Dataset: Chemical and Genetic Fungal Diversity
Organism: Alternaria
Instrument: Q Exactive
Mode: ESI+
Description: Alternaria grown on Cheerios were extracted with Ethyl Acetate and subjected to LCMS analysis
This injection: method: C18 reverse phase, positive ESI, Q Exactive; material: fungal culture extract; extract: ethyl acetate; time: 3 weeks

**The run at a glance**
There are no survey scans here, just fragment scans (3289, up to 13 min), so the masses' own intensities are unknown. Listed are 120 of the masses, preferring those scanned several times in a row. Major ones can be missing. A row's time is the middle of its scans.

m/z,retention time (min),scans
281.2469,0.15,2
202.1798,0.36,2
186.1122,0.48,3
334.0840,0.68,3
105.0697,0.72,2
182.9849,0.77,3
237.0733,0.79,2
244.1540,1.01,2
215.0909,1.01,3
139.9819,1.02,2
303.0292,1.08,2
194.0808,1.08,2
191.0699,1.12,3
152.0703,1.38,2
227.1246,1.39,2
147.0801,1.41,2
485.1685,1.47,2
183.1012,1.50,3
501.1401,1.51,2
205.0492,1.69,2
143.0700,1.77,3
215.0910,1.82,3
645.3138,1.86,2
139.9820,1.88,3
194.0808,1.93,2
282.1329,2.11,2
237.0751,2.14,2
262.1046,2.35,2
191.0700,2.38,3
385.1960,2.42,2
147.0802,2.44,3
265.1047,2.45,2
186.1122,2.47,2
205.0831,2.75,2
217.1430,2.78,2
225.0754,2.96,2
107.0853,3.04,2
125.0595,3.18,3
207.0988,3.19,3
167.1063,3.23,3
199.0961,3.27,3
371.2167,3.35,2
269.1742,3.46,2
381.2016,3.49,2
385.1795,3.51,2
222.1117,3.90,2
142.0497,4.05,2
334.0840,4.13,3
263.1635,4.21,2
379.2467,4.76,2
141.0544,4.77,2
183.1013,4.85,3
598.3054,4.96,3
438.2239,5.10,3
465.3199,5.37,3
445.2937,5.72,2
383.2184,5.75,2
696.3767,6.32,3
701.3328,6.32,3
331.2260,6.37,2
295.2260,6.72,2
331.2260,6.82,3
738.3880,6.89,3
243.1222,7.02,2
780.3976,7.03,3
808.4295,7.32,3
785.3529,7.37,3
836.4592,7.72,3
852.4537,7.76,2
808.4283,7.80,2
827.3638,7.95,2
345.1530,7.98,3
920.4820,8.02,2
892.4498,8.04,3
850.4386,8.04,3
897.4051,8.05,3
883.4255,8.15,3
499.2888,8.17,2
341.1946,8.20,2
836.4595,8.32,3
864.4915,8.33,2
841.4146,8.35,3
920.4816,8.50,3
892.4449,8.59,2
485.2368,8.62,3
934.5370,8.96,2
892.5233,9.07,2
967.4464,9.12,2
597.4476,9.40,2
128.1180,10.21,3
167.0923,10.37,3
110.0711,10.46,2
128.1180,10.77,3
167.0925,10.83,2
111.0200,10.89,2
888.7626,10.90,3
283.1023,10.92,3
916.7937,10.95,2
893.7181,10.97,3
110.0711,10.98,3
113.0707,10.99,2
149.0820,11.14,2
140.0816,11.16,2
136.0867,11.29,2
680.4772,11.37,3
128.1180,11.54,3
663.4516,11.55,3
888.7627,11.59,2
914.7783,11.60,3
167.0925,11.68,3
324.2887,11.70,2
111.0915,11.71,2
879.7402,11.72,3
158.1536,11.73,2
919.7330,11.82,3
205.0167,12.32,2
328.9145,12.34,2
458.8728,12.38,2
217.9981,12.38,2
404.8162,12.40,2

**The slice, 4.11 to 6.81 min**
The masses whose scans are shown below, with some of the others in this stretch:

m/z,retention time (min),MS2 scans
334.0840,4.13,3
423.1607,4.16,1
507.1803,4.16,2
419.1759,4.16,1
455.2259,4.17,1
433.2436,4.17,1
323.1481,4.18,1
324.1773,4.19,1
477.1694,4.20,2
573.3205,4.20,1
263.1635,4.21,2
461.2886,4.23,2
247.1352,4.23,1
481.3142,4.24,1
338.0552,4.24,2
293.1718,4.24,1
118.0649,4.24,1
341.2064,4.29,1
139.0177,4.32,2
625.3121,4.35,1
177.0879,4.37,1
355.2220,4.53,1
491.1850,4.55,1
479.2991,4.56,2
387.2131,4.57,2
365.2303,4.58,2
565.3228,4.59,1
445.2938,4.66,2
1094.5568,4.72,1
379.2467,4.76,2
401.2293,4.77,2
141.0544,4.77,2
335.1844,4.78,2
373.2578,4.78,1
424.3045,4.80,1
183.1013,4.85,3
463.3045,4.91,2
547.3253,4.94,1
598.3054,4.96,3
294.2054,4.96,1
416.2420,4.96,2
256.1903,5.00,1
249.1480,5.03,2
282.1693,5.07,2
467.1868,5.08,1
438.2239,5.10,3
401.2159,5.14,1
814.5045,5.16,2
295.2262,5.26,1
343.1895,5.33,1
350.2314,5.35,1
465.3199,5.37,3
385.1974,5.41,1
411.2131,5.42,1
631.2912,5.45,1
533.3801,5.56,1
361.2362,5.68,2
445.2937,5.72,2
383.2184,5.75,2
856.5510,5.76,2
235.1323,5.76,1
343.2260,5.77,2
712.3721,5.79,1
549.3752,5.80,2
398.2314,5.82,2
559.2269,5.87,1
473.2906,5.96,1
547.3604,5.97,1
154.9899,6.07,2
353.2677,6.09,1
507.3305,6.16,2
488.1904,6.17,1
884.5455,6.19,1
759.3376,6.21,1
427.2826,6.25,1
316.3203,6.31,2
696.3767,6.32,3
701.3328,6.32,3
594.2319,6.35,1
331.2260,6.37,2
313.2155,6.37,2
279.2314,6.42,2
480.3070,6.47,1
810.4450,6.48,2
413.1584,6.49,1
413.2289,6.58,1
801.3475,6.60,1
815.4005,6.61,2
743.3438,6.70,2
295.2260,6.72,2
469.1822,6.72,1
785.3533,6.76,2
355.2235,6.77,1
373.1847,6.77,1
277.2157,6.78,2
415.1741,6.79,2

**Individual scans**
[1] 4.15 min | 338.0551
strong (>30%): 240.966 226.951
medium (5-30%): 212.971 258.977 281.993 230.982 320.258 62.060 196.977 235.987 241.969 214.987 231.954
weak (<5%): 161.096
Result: Likely inorganic or metal-containing ion.

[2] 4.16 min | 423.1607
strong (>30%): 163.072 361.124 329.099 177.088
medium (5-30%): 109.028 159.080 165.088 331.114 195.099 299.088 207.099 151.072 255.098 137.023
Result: Low-mass fragments fit 109.028 C6H5O2+. Tentative formulas, best first: C19H28NaO9+ 0.11.

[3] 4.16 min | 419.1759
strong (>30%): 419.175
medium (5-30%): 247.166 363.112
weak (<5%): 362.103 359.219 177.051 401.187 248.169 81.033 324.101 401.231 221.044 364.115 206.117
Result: Low-mass fragments fit 81.033 C5H5O+.

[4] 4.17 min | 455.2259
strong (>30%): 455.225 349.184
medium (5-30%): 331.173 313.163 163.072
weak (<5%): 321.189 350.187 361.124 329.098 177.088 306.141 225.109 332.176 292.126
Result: Ion C22H32N4NaO5+, likely [M+Na]+ of C22H32N4O5; structure open. This scan alone may not settle the call.
Peaks:
- 163.072 = C8H12NaO2+
- 177.088 = C9H14NaO2+
- 225.109 = C10H18NaO4+
- 306.141 = C13H21N3NaO4+
- 313.163 = C15H22N4NaO2+
- 321.189 = C14H26N4NaO3+
- 331.173 = C15H24N4NaO3+
- 349.184 = C15H26N4NaO4+
- 455.225 = C22H32N4NaO5+ precursor
Ranked candidates for C22H32N4O5 [M+Na]+:
- CC(C)CC1NC(=O)C(C)N(C)C(=O)CNC(=O)C(C(O)c2ccccc2)N(C)C1=O (0.37)
- not listed (0.63)

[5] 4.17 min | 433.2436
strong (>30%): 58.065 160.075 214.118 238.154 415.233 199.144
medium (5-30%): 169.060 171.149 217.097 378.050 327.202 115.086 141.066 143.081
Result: Comes out with scan 4, and the two masses fit one molecule, C22H32N4O5, as [M+Na]+ there and [M+H]+ here. Tentatively CC(C)CC1NC(=O)C(C)N(C)C(=O)CNC(=O)C(C(O)c2ccccc2)N(C)C1=O or a related isomer (C22H32N4O5, [M+H]+). Likely class: Carboxylic acids and derivatives.
Peaks:
- 58.065 = C3H8N+
- 115.086 = C5H11N2O+
- 141.066 = C6H9N2O2+
- 143.081 = C6H11N2O2+
- 160.075 = C10H10NO+
- 169.060 = C7H9N2O3+
- 171.149 = C9H19N2O+
- 199.144 = C10H19N2O2+
- 214.118 = C9H16N3O3+
- 217.097 = C12H13N2O2+
- 238.154 = C12H20N3O2+
- 327.202 = C15H27N4O4+
- 415.233 = C22H31N4O4+ loss of H2O

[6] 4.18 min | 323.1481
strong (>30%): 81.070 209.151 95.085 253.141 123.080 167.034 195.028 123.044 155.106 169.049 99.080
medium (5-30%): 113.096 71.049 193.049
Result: [M+H]+ of C17H22O6; probably COC1CCCC(C)OC(=O)Cc2cc(O)cc(O)c2C(=O)C1 or a near isomer.
Peaks:
- 71.049 = C4H7O+
- 81.070 = C6H9+
- 95.085 = C7H11+
- 99.080 = C6H11O+
- 113.096 = C7H13O+
- 123.044 = C7H7O2+
- 123.080 = C8H11O+
- 155.106 = C9H15O2+
- 167.034 = C8H7O4+
- 169.049 = C8H9O4+
- 193.049 = C10H9O4+
- 195.028 = C9H7O5+
Ranked candidates for C17H22O6 [M+H]+:
- COC1CCCC(C)OC(=O)Cc2cc(O)cc(O)c2C(=O)C1 (0.37)
- COC1CCC(=O)c2c(O)cc(O)cc2CC(=O)OC(C)CC1 (0.05)
- 7-methoxyresorcylide, COC1CCCC(C)OC(=O)c2c(O)cc(O)cc2CC(=O)C1 (0.03)
- not listed (0.55)

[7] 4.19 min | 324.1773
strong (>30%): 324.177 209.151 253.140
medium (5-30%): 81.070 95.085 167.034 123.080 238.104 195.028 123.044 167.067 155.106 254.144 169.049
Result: Ion C15H27NNaO5+, likely [M+Na]+ of C15H27NO5; structure open.
Peaks:
- 81.070 = C6H9+
- 95.085 = C7H11+
- 123.044 = C7H7O2+
- 123.080 = C8H11O+
- 155.106 = C9H15O2+
- 167.034 = C8H7O4+
- 167.067 = C7H12NaO3+
- 169.049 = C8H9O4+
- 209.151 = C11H22NaO2+
- 238.104 = C10H17NNaO4+ loss of C5H10O
- 253.140 = C12H22NaO4+ loss of C3H5NO
- 324.177 = C15H27NNaO5+ precursor
Ranked candidates for C15H27NO5 [M+Na]+:
- CC(NC(=O)C(C)C1CCC(CC(O)C(C)C)O1)C(=O)O (in silico) (0.06)
- CCC(O)C(C)C1CCC(C(C)C(=O)NC(C)C(=O)O)O1 (in silico) (0.05)
- not listed (0.89)

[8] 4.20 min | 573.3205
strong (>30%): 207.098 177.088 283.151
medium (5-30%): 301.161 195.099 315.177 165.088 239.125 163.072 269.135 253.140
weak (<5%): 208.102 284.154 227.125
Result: Tentative formulas, best first: C31H50NaO6S+ 0.09.

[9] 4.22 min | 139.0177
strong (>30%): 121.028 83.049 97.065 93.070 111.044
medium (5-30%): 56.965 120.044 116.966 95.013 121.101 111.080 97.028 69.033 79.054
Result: Reads as calcium adduct ion (CaC4H7N2O+). This scan alone may not settle the call.

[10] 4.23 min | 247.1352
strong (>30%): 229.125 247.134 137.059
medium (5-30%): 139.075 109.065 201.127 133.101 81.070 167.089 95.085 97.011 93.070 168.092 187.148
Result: Neutral losses: H2O to 229.125. Tentative formulas, best first: C12H23O3S+ 0.69. If right, neutral C12H22O3S, [M+H]+. If C12H23O3S+: assigned product ions: 229.125 C12H21O2S+, 167.089 C10H15S+, 139.075 C8H11O2+, 133.101 C10H13+, 109.065 C7H9O+, 97.011 C5H5S+, 95.085 C7H11+, 93.070 C7H9+, 81.070 C6H9+.

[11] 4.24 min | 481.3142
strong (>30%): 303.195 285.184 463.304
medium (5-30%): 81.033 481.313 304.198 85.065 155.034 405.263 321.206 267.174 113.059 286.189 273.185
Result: Ion C27H45O7+, likely [M+H]+ of C27H44O7; structure open. Likely class: Steroids and steroid derivatives.
Peaks:
- 81.033 = C5H5O+
- 85.065 = C5H9O+
- 113.059 = C6H9O2+
- 155.034 = C7H7O4+
- 273.185 = C18H25O2+
- 303.195 = C19H27O3+
- 321.206 = C19H29O4+
- 405.263 = C24H37O5+ loss of C3H8O2
- 463.304 = C27H43O6+ loss of H2O
- 481.313 = C27H45O7+ precursor

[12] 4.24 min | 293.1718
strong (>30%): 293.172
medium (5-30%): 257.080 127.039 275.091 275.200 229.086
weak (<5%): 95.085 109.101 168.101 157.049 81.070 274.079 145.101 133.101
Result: Ion C15H26NaO4+, likely [M+Na]+ of C15H26O4; structure open.

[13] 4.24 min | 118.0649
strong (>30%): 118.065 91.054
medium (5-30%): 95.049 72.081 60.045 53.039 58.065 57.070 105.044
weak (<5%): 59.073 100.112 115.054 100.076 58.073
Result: The ion is C8H8N+. This scan alone may not settle the call.

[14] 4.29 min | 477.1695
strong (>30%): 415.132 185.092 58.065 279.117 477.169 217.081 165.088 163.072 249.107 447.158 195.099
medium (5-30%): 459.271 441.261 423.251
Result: Neutral losses: CH2O to 447.158. Low-mass fragments fit 58.065 C3H8N+.

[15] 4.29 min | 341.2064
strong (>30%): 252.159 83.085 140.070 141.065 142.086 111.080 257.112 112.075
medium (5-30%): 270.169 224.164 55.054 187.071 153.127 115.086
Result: Best ion formula, uncertain: C20H30NaO3+. May be an in-source fragment. Much of the strong signal is not assigned to this ion.

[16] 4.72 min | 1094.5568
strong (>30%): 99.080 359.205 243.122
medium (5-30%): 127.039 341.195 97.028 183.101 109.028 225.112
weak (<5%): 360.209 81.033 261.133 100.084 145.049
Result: Ion C48H88NO26+, likely [2M+NH4]+ of C24H42O13; structure open. This ion alone may not settle the call.
Peaks:
- 97.028 = C5H5O2+
- 99.080 = C6H11O+
- 109.028 = C6H5O2+
- 127.039 = C6H7O3+
- 183.101 = C10H15O3+
- 225.112 = C12H17O4+
- 243.122 = C12H19O5+
- 341.195 = C18H29O6+
- 359.205 = C18H31O7+

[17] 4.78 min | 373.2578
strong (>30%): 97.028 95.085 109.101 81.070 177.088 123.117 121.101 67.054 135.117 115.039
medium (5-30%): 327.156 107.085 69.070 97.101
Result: Ion C20H37O6+, likely [M+H]+ of C20H36O6; structure open.
Peaks:
- 67.054 = C5H7+
- 69.070 = C5H9+
- 81.070 = C6H9+
- 95.085 = C7H11+
- 97.028 = C5H5O2+
- 97.101 = C7H13+
- 107.085 = C8H11+
- 109.101 = C8H13+
- 115.039 = C5H7O3+
- 121.101 = C9H13+
- 123.117 = C9H15+
- 135.117 = C10H15+

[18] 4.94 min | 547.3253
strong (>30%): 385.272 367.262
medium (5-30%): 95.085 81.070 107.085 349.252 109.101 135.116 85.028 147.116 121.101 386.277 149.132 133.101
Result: The ion is C31H47O8+.
Peaks:
- 81.070 = C6H9+
- 85.028 = C4H5O2+
- 95.085 = C7H11+
- 107.085 = C8H11+
- 109.101 = C8H13+
- 121.101 = C9H13+
- 133.101 = C10H13+
- 135.116 = C10H15+
- 147.116 = C11H15+
- 149.132 = C11H17+
- 349.252 = C25H33O+
- 367.262 = C25H35O2+
- 385.272 = C25H37O3+

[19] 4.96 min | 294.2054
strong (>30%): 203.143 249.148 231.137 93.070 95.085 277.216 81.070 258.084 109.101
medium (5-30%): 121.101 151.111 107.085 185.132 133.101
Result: The ion is C17H28NO3+.
Peaks:
- 81.070 = C6H9+
- 93.070 = C7H9+
- 95.085 = C7H11+
- 107.085 = C8H11+
- 109.101 = C8H13+
- 121.101 = C9H13+
- 133.101 = C10H13+
- 151.111 = C10H15O+
- 185.132 = C14H17+
- 203.143 = C14H19O+ loss of C3H9NO2
- 231.137 = C15H19O2+
- 249.148 = C15H21O3+ loss of C2H7N
Ranked candidates for C17H24O3 [M+NH4]+:
- shogaol, CCCCCC=CC(=O)CCc1ccc(O)c(OC)c1 (0.12)
- 13-Keto-8(14)-Podocarpen-18-oic acid, CC1(C(=O)O)CCCC2(C)C3CCC(=O)C=C3CCC12 (0.03)
- not listed (0.85)

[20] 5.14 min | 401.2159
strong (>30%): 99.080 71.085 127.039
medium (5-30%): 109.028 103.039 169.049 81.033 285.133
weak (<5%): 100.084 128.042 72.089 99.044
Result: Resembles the [M+H-H2O]+ spectrum of Acyl-sugar G3:18:0(6,7,5) (CCC(C)CCC(=O)OC1C(CO)OC(OC(=O)CC(C)C)C(O)C1OC(=O)CCC(C)C, m/z 457.2796); the precursor differs by -C4H8. That gives C20H33O8+. The scaffold is a hypothesis.
Peaks:
- 99.044 = C5H7O2+
- 99.080 = C6H11O+
- 109.028 = C6H5O2+
- 127.039 = C6H7O3+
- 169.049 = C8H9O4+
- 285.133 = C14H21O6+

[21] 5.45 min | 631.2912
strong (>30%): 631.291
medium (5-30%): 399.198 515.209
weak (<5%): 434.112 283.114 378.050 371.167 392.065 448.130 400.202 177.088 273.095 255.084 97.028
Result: Low-mass fragments fit 97.028 C5H5O2+.

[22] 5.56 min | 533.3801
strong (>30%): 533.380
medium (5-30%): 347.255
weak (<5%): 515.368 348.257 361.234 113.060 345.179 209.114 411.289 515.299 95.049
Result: Ion C30H54NaO6+, likely [M+Na]+ of C30H54O6; structure open. Likely class: Prenol lipids.
Peaks:
- 95.049 = C6H7O+
- 113.060 = C6H9O2+
- 209.114 = C10H18NaO3+
- 347.255 = C20H36NaO3+
- 361.234 = C20H34NaO4+
- 515.368 = C30H52NaO5+ loss of H2O
- 533.380 = C30H54NaO6+ precursor

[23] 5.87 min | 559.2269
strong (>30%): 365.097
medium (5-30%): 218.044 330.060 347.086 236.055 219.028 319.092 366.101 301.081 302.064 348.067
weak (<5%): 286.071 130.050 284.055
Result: The ion is C28H35N2O10+.
Peaks:
- 130.050 = C5H8NO3+
- 218.044 = C11H8NO4+
- 219.028 = C11H7O5+
- 236.055 = C11H10NO5+
- 286.071 = C15H12NO5+
- 301.081 = C15H13N2O5+
- 319.092 = C15H15N2O6+
- 330.060 = C16H12NO7+
- 347.086 = C16H15N2O7+
- 365.097 = C16H17N2O8+

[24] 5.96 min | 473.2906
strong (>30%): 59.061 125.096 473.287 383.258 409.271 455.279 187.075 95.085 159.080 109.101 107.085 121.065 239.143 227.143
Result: Best ion formula, uncertain: C28H41O6+. This scan alone may not settle the call.
Peaks:
- 95.085 = C7H11+
- 107.085 = C8H11+
- 109.101 = C8H13+
- 121.065 = C8H9O+
- 125.096 = C8H13O+
- 159.080 = C11H11O+
- 187.075 = C12H11O2+
- 227.143 = C16H19O+
- 239.143 = C17H19O+
- 383.258 = C25H35O3+ loss of C3H6O3
- 455.279 = C28H39O5+ loss of H2O
- 473.287 = C28H41O6+ precursor

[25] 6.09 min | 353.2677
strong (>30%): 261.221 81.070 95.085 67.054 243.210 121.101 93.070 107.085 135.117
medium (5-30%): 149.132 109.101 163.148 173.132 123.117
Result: [M+H]+ of MG 18:3, C21H36O4.
Peaks:
- 67.054 = C5H7+
- 81.070 = C6H9+
- 93.070 = C7H9+
- 95.085 = C7H11+
- 107.085 = C8H11+
- 109.101 = C8H13+
- 121.101 = C9H13+
- 123.117 = C9H15+
- 135.117 = C10H15+
- 149.132 = C11H17+
- 163.148 = C12H19+
- 173.132 = C13H17+
- 243.210 = C18H27+
- 261.221 = C18H29O+ loss of C3H8O3

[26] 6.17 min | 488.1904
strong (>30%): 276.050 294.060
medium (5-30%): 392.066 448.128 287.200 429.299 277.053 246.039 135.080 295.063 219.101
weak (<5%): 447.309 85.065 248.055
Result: Best ion formula, uncertain: C25H30NO9+.
Peaks:
- 85.065 = C5H9O+
- 135.080 = C9H11O+
- 219.101 = C13H15O3+
- 246.039 = C12H8NO5+
- 248.055 = C12H10NO5+
- 276.050 = C13H10NO6+
- 287.200 = C19H27O2+
- 294.060 = C13H12NO7+

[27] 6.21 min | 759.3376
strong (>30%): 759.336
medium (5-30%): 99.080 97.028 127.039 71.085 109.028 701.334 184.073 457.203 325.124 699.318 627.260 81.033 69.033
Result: Neutral losses: C2H4O2 to 699.318. Low-mass fragments fit 127.039 C6H7O3+, 109.028 C6H5O2+, 99.080 C6H11O+, 97.028 C5H5O2+, 81.033 C5H5O+, 71.085 C5H11+, 69.033 C4H5O+.

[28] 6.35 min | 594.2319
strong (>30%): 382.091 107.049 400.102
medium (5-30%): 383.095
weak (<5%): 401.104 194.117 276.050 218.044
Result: Best ion formula, uncertain: C32H36NO10+. This ion alone may not settle the call.
Peaks:
- 107.049 = C7H7O+
- 382.091 = C20H16NO7+
- 400.102 = C20H18NO8+

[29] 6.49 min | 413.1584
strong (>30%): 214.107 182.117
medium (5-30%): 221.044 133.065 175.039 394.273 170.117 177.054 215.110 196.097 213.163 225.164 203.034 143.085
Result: Low-mass fragments fit 170.117 C9H16NO2+, 143.085 C11H11+.

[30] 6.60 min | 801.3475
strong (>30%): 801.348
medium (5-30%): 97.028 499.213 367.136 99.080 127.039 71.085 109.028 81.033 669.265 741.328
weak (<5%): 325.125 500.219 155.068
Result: Neutral losses: C2H4O2 to 741.328. Low-mass fragments fit 127.039 C6H7O3+, 109.028 C6H5O2+, 99.080 C6H11O+, 97.028 C5H5O2+, 81.033 C5H5O+, 71.085 C5H11+.

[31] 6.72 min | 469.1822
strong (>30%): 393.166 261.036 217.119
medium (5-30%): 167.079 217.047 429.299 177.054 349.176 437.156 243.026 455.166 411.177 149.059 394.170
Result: Ion C24H30NaO8+, likely [M+Na]+ of C24H30O8; structure open.
Peaks:
- 149.059 = C9H9O2+
- 177.054 = C10H9O3+
- 217.047 = C10H10NaO4+
- 217.119 = C12H18NaO2+
- 243.026 = C11H8NaO5+
- 261.036 = C11H10NaO6+
- 349.176 = C21H26NaO3+
- 393.166 = C22H26NaO5+ loss of C2H4O3
- 411.177 = C22H28NaO6+ loss of C2H2O2
- 437.156 = C23H26NaO7+ loss of CH4O
- 455.166 = C23H28NaO8+ loss of CH2

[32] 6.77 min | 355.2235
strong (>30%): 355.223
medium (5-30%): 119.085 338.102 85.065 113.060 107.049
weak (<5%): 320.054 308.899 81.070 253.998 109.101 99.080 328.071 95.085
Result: Ion C21H32NaO3+, likely [M+Na]+ of C21H32O3; structure open.
Peaks:
- 81.070 = C6H9+
- 85.065 = C5H9O+
- 95.085 = C7H11+
- 99.080 = C6H11O+
- 107.049 = C7H7O+
- 109.101 = C8H13+
- 113.060 = C6H9O2+
- 119.085 = C9H11+
- 355.223 = C21H32NaO3+ precursor

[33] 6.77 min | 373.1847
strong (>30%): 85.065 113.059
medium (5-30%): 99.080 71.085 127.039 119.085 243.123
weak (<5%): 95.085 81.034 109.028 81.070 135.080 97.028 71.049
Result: The ion is C18H29O8+.
Peaks:
- 71.049 = C4H7O+
- 71.085 = C5H11+
- 81.034 = C5H5O+
- 81.070 = C6H9+
- 85.065 = C5H9O+
- 95.085 = C7H11+
- 97.028 = C5H5O2+
- 99.080 = C6H11O+
- 109.028 = C6H5O2+
- 113.059 = C6H9O2+
- 119.085 = C9H11+
- 127.039 = C6H7O3+
- 135.080 = C9H11O+
- 243.123 = C12H19O5+

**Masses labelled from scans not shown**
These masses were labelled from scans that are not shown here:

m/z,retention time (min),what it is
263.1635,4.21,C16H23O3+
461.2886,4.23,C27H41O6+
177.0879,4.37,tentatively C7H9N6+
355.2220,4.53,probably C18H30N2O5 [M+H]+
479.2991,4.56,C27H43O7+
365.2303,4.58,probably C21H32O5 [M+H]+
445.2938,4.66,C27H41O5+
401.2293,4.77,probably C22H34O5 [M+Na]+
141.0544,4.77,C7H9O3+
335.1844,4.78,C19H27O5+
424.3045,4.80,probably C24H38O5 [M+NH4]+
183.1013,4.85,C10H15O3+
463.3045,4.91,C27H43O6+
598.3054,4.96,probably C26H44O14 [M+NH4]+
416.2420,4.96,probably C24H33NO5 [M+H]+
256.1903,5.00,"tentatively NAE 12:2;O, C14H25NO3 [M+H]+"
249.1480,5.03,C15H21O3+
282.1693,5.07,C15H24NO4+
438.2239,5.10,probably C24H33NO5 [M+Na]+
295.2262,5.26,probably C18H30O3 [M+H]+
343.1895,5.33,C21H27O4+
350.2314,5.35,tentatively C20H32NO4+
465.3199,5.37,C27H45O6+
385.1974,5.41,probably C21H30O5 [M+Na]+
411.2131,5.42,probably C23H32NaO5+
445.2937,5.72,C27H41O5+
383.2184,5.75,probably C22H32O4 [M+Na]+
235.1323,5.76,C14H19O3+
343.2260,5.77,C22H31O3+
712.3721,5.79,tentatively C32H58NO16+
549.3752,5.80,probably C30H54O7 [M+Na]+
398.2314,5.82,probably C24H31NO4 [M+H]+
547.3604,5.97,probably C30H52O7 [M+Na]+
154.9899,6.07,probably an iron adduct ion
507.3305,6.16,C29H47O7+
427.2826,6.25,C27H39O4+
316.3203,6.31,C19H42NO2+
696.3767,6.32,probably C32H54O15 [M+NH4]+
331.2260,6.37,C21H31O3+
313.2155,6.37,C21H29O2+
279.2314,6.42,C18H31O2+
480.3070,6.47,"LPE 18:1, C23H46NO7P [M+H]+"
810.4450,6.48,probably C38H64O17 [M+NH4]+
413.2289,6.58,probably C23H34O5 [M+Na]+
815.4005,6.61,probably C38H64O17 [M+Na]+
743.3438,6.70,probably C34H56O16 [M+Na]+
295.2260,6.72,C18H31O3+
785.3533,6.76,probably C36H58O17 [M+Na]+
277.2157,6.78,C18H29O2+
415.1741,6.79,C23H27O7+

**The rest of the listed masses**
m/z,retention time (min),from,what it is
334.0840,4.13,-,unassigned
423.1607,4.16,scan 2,unassigned
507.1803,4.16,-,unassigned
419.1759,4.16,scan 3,unassigned
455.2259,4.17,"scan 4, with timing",probably [M+Na]+ of the molecule that gives 433.2436 (C22H32N4O5)
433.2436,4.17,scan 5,"tentatively CC(C)CC1NC(=O)C(C)N(C)C(=O)CNC(=O)C(C(O)c2ccccc2)N(C)C1=O or an isomer, C22H32N4O5 [M+H]+"
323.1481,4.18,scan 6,"likely COC1CCCC(C)OC(=O)Cc2cc(O)cc(O)c2C(=O)C1 or an isomer, C17H22O6 [M+H]+"
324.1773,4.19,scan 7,probably C15H27NO5 [M+Na]+
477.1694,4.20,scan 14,unassigned
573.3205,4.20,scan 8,unassigned
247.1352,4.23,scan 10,unassigned
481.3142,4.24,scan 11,probably C27H44O7 [M+H]+
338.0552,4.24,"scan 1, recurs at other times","probably an inorganic or metal-containing ion (perhaps background, or a peak's tail)"
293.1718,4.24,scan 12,probably C15H26O4 [M+Na]+
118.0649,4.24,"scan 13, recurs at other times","probably C8H8N+ (perhaps background, or a peak's tail)"
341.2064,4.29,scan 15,tentatively C20H30NaO3+ (the spectrum may be mixed)
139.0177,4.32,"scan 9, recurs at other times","probably a calcium adduct ion (perhaps background, or a peak's tail)"
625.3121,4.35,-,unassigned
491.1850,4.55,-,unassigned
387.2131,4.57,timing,probably [M+Na]+ of the molecule that gives 365.2303 (C21H32O5)
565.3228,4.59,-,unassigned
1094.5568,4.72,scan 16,probably C24H42O13 [2M+NH4]+
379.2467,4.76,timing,probably [M+H]+ of the molecule that gives 401.2293 (C22H34O5)
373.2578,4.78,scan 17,probably C20H36O6 [M+H]+
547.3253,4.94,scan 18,C31H47O8+
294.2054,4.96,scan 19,C17H28NO3+
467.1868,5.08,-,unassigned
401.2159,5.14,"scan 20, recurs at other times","C20H33O8+ (perhaps background, or a peak's tail)"
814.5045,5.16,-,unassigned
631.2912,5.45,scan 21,unassigned
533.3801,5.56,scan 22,probably C30H54O6 [M+Na]+
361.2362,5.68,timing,probably [M+H]+ of the molecule that gives 383.2184 (C22H32O4)
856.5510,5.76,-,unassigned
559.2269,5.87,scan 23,C28H35N2O10+
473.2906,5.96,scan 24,tentatively C28H41O6+
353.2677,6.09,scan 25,"MG 18:3, C21H36O4 [M+H]+"
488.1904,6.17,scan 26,tentatively C25H30NO9+
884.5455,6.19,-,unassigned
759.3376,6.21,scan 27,unassigned
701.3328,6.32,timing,probably [M+Na]+ of the molecule that gives 696.3767 (C32H54O15)
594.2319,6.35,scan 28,tentatively C32H36NO10+
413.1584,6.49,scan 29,unassigned
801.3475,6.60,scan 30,unassigned
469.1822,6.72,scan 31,probably C24H30O8 [M+Na]+
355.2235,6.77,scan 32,probably C21H32O3 [M+Na]+
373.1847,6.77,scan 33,C18H29O8+

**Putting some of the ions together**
- At 4.17 min, 2 masses probably come from one molecule, tentatively CC(C)CC1NC(=O)C(C)N(C)C(=O)CNC(=O)C(C(O)c2ccccc2)N(C)C1=O or an isomer (C22H32N4O5): 433.2436 [M+H]+ and 455.2259 [M+Na]+.
- At 4.58 min, 2 masses probably come from one molecule, C21H32O5: 365.2303 [M+H]+ and 387.2131 [M+Na]+.
- At 4.77 min, 2 masses probably come from one molecule, C22H34O5: 401.2293 [M+Na]+ and 379.2467 [M+H]+.
- At 5.75 min, 2 masses probably come from one molecule, C22H32O4: 383.2184 [M+Na]+ and 361.2362 [M+H]+.
- At 6.32 min, 2 masses probably come from one molecule, C32H54O15: 696.3767 [M+NH4]+ and 701.3328 [M+Na]+.